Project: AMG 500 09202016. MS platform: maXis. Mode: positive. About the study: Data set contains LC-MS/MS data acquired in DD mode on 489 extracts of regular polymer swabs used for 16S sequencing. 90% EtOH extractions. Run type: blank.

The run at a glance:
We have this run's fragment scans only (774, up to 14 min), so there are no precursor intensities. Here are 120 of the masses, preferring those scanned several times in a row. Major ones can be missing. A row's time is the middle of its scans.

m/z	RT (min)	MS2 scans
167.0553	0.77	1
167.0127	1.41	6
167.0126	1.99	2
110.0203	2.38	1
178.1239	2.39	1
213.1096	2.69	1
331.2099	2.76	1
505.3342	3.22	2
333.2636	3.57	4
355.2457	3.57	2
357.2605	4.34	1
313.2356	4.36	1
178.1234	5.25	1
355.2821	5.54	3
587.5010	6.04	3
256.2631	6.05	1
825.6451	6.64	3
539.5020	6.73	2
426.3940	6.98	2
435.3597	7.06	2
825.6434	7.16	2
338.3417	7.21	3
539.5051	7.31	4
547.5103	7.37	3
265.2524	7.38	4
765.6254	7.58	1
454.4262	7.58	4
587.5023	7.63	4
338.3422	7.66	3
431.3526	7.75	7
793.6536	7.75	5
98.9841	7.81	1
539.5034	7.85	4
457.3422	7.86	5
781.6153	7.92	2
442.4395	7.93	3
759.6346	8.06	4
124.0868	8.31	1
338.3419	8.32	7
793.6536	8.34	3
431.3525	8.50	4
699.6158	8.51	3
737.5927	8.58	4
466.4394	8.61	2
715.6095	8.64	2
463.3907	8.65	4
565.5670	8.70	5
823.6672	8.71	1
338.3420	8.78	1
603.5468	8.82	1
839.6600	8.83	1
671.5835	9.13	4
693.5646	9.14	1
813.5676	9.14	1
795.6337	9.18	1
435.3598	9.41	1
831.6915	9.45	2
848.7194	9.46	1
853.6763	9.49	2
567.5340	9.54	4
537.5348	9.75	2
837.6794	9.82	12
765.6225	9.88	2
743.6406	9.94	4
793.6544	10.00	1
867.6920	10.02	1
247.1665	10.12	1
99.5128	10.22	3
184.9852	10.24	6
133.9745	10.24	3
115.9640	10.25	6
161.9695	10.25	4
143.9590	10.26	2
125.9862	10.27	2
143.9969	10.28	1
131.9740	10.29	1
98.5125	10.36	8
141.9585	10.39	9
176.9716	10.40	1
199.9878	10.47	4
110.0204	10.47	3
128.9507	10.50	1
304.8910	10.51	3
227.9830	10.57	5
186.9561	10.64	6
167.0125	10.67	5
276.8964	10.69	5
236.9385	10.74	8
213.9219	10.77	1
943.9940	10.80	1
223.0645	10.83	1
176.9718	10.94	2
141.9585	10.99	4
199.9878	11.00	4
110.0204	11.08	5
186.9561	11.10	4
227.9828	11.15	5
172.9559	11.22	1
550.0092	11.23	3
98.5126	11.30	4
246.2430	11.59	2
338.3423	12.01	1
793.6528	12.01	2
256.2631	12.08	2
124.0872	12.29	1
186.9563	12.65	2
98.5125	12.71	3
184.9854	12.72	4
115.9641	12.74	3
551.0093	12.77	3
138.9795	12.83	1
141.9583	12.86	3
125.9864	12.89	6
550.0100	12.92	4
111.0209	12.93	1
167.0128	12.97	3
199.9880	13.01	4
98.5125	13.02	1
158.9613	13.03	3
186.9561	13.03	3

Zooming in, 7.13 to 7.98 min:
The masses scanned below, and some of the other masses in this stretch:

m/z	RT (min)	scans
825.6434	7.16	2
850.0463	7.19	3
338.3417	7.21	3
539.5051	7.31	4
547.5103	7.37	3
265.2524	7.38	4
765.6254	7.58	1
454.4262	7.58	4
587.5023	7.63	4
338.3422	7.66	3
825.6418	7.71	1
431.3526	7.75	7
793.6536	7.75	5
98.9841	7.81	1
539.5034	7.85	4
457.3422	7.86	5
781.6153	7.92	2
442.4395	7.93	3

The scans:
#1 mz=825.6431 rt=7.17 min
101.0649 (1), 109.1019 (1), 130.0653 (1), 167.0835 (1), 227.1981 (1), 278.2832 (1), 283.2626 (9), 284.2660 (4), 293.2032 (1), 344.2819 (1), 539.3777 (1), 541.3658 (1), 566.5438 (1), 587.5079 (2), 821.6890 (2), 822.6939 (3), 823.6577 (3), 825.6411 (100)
No annotation.

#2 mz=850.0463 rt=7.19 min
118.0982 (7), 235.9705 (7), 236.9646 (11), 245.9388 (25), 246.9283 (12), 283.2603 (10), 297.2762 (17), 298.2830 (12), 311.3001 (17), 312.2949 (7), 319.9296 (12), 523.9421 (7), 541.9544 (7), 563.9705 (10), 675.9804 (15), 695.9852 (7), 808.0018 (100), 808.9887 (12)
Neutral losses: C3H6 to 808.0018.

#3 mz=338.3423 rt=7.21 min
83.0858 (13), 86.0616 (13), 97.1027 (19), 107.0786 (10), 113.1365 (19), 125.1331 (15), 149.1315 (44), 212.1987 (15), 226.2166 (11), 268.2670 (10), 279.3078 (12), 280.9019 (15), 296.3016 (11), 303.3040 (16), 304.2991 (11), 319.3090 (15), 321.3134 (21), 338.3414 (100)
Probably FA 22:1 amide, C22H43NO, as [M+H]+.

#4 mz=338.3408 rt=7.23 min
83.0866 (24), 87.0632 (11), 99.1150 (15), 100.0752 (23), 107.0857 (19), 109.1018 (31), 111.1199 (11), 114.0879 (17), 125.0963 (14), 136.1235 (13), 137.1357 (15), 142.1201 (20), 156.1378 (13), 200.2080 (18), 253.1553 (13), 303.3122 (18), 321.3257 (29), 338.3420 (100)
The ion is C22H44NO+. A better scan would help confirm this.

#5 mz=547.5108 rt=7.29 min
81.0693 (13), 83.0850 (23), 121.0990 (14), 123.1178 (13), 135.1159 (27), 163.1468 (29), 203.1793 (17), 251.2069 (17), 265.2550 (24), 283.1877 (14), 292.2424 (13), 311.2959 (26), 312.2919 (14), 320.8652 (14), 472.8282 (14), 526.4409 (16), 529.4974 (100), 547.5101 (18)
Formula candidates: C36H67O3+, score 0.79. Top candidate: [M+H]+ of C36H66O3. If C36H67O3+: peaks explained: 529.4974 C36H65O2+, 311.2959 C20H39O2+, 203.1793 C15H23+, 163.1468 C12H19+, 135.1159 C10H15+, 83.0850 C6H11+, 81.0693 C6H9+. Neutral losses: H2O to 529.4974.

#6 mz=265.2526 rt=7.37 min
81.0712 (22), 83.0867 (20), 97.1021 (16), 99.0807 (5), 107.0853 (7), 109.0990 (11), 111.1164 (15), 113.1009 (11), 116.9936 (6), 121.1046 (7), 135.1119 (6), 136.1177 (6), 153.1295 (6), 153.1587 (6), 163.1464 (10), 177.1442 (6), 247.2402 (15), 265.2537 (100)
The ion is C18H33O+. Possibly formed in the source.

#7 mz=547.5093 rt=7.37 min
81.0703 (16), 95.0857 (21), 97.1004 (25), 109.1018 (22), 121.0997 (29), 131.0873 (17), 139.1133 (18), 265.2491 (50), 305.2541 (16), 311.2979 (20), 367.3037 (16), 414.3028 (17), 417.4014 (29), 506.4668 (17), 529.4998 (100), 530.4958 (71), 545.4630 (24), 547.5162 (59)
Neutral losses: H2O to 529.4998.

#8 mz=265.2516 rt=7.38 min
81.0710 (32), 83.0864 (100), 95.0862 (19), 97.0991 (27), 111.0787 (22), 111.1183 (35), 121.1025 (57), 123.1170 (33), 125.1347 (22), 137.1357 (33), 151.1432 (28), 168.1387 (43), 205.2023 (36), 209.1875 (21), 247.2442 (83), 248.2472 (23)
Neutral losses: C4H8 to 209.1875.

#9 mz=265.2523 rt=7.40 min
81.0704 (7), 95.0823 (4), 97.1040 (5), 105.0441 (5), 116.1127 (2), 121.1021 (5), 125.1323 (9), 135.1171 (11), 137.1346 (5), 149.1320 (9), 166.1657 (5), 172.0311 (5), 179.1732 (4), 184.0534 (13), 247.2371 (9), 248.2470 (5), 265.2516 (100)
The ion is C18H33O+.

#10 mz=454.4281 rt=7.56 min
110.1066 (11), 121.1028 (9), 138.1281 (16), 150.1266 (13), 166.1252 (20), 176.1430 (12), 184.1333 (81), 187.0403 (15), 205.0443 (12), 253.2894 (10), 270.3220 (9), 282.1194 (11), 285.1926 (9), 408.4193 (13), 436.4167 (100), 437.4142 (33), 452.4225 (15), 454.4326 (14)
Neutral losses: H2O to 436.4167.

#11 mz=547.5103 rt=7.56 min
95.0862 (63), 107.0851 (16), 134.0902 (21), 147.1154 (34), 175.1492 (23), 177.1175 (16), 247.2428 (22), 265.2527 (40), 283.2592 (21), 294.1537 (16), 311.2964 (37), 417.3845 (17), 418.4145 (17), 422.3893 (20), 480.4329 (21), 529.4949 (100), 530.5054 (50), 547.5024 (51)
Formula candidates: C36H67O3+, score 0.47.

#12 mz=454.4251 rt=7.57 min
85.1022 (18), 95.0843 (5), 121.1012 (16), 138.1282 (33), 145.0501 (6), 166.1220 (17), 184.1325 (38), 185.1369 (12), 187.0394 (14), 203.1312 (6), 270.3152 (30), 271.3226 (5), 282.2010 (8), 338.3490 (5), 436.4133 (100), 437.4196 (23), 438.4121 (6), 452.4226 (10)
Tentatively 10-(octadecylamino)-10-oxodecanoic acid, CCCCCCCCCCCCCCCCCCNC(=O)CCCCCCCCC(=O)O or a related isomer (C28H55NO3, [M+H]+). Likely class: Fatty Acyls.
Peak assignments: 95.0843 C7H11+ | 121.1012 C9H13+ | 138.1282 C9H16N+ | 166.1220 C10H16NO+ | 184.1325 C10H18NO2+ | 270.3152 C18H40N+ | 436.4133 C28H54NO2+ loss of H2O

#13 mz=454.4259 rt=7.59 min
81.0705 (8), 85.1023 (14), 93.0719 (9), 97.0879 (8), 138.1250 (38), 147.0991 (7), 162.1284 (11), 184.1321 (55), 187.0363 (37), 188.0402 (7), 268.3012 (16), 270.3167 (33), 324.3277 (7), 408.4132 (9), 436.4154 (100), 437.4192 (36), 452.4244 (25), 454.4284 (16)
Tentatively 10-(octadecylamino)-10-oxodecanoic acid, CCCCCCCCCCCCCCCCCCNC(=O)CCCCCCCCC(=O)O or a related isomer (C28H55NO3, [M+H]+). Likely class: Fatty Acyls.
Peak assignments: 81.0705 C6H9+ | 162.1284 C11H16N+ | 184.1321 C10H18NO2+ | 268.3012 C18H38N+ | 270.3167 C18H40N+ | 324.3277 C21H42NO+ | 436.4154 C28H54NO2+ loss of H2O | 454.4284 C28H56NO3+ precursor

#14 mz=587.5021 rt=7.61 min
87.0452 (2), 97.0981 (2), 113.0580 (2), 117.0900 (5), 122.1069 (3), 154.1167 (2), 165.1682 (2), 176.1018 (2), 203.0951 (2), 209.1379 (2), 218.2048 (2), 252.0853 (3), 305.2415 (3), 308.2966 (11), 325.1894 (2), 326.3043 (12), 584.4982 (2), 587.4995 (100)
The ion is C36H68NaO4+. Another ion of the same compound would help confirm this.

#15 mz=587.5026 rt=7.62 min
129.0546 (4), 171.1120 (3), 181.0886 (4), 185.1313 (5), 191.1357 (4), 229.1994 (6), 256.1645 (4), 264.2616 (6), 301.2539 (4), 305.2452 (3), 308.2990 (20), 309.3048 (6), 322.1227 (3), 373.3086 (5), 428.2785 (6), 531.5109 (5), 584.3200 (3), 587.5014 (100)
The ion is C36H68NaO4+. Another ion of the same compound would help confirm this.

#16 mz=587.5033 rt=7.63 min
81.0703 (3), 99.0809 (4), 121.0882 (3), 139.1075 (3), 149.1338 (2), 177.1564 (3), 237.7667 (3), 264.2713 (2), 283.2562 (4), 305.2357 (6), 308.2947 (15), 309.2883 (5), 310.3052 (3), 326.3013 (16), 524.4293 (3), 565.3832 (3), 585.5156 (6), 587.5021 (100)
Best ion formula, uncertain: C36H68NaO4+. Another ion of the same compound would help confirm this.

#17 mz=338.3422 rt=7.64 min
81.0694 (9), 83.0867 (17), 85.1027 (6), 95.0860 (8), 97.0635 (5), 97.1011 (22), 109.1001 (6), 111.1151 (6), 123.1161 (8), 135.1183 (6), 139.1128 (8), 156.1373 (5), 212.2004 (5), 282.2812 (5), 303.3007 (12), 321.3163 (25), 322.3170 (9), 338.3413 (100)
The ion is C22H44NO+. A better scan would help confirm this.

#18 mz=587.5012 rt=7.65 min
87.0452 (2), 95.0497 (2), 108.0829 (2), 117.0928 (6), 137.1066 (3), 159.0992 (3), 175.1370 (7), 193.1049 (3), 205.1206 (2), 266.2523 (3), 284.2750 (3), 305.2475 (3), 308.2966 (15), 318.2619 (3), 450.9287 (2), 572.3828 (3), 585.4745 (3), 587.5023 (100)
The ion is C36H68NaO4+. Another ion of the same compound would help confirm this.

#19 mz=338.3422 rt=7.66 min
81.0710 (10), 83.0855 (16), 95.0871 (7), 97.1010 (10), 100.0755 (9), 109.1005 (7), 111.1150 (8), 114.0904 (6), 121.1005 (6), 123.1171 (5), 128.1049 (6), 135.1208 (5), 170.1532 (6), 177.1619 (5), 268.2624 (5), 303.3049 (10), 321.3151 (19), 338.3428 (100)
Ion C22H44NO+, likely [M+H]+ of C22H43NO; structure open. Likely class: Fatty Acyls.
Peak assignments: 83.0855 C6H11+ | 97.1010 C7H13+ | 100.0755 C5H10NO+ | 109.1005 C8H13+ | 114.0904 C6H12NO+ | 121.1005 C9H13+ | 123.1171 C9H15+ | 170.1532 C10H20NO+ | 268.2624 C17H34NO+ loss of C5H10 | 303.3049 C22H39+ loss of H2O + NH3 | 321.3151 C22H41O+ loss of NH3 | 338.3428 C22H44NO+ precursor

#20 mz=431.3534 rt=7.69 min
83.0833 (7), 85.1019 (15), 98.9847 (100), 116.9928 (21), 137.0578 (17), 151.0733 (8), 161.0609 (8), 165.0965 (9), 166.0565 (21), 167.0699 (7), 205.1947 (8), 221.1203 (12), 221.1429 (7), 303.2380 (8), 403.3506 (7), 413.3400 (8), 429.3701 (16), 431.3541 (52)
Best ion formula, uncertain: C28H47O3+. A better scan would help confirm this. Some main peaks are unassigned, so the spectrum may be mixed.

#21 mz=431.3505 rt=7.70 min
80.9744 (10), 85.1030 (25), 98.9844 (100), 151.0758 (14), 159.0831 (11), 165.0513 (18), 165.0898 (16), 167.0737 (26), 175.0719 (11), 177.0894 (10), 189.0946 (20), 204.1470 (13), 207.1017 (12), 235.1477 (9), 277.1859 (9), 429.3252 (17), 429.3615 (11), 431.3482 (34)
Best ion formula, uncertain: C28H47O3+. A better scan would help confirm this. Some main peaks are unassigned, so the spectrum may be mixed.

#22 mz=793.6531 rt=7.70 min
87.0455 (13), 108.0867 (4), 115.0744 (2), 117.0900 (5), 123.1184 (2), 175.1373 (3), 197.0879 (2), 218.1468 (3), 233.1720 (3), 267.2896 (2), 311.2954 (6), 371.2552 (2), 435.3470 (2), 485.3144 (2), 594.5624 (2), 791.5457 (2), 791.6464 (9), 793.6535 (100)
Unknown.

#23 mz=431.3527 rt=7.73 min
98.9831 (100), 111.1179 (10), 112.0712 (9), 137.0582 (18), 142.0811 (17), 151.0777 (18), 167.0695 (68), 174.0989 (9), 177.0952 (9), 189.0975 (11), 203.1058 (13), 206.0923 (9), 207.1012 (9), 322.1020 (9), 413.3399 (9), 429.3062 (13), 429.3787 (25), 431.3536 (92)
Best ion formula, uncertain: C28H47O3+.

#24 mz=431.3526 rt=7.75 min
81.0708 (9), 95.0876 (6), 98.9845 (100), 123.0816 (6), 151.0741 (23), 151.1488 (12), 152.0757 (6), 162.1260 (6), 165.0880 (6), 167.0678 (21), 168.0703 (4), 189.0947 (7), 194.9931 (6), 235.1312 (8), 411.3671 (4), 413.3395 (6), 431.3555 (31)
Best ion formula, uncertain: C28H47O3+. A better scan would help confirm this. Some main peaks are unassigned, so the spectrum may be mixed.

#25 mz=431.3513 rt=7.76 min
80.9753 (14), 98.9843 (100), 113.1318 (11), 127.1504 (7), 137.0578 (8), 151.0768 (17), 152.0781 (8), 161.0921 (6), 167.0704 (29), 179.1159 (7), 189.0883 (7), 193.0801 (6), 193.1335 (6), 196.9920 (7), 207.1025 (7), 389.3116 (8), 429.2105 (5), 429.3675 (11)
Best ion formula, uncertain: C28H47O3+. Some main peaks are unassigned, so the spectrum may be mixed.

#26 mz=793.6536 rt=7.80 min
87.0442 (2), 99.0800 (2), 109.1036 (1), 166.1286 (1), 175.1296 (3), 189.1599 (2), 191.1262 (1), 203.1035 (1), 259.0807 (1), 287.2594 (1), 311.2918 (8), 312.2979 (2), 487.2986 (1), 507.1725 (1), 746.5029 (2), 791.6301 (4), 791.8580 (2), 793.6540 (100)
No annotation.

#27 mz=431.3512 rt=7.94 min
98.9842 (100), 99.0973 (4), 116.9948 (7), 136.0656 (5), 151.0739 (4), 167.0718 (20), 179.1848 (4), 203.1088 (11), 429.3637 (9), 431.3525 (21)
Best ion formula, uncertain: C28H47O3+. A better scan would help confirm this. Some main peaks are unassigned, so the spectrum may be mixed.

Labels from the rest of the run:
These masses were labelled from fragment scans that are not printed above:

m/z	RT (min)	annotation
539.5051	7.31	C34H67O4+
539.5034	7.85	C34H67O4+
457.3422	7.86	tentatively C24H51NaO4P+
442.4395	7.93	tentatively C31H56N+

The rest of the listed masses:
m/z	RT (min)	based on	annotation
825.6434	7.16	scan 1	unassigned
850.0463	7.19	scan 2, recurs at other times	unassigned (perhaps background, or a peak's tail)
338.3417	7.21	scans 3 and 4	likely FA 22:1 amide, C22H43NO [M+H]+, usually a lab contaminant
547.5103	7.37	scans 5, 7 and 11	unassigned
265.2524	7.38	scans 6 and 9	probably C18H33O+
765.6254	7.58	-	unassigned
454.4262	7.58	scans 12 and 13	tentatively 10-(octadecylamino)-10-oxodecanoic acid or an isomer, C28H55NO3 [M+H]+, usually a lab contaminant
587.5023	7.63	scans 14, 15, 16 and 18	probably C36H68NaO4+
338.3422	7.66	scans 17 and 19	probably C22H43NO [M+H]+
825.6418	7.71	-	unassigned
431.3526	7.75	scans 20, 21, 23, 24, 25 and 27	tentatively C28H47O3+ (the spectrum may be mixed)
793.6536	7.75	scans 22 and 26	unassigned
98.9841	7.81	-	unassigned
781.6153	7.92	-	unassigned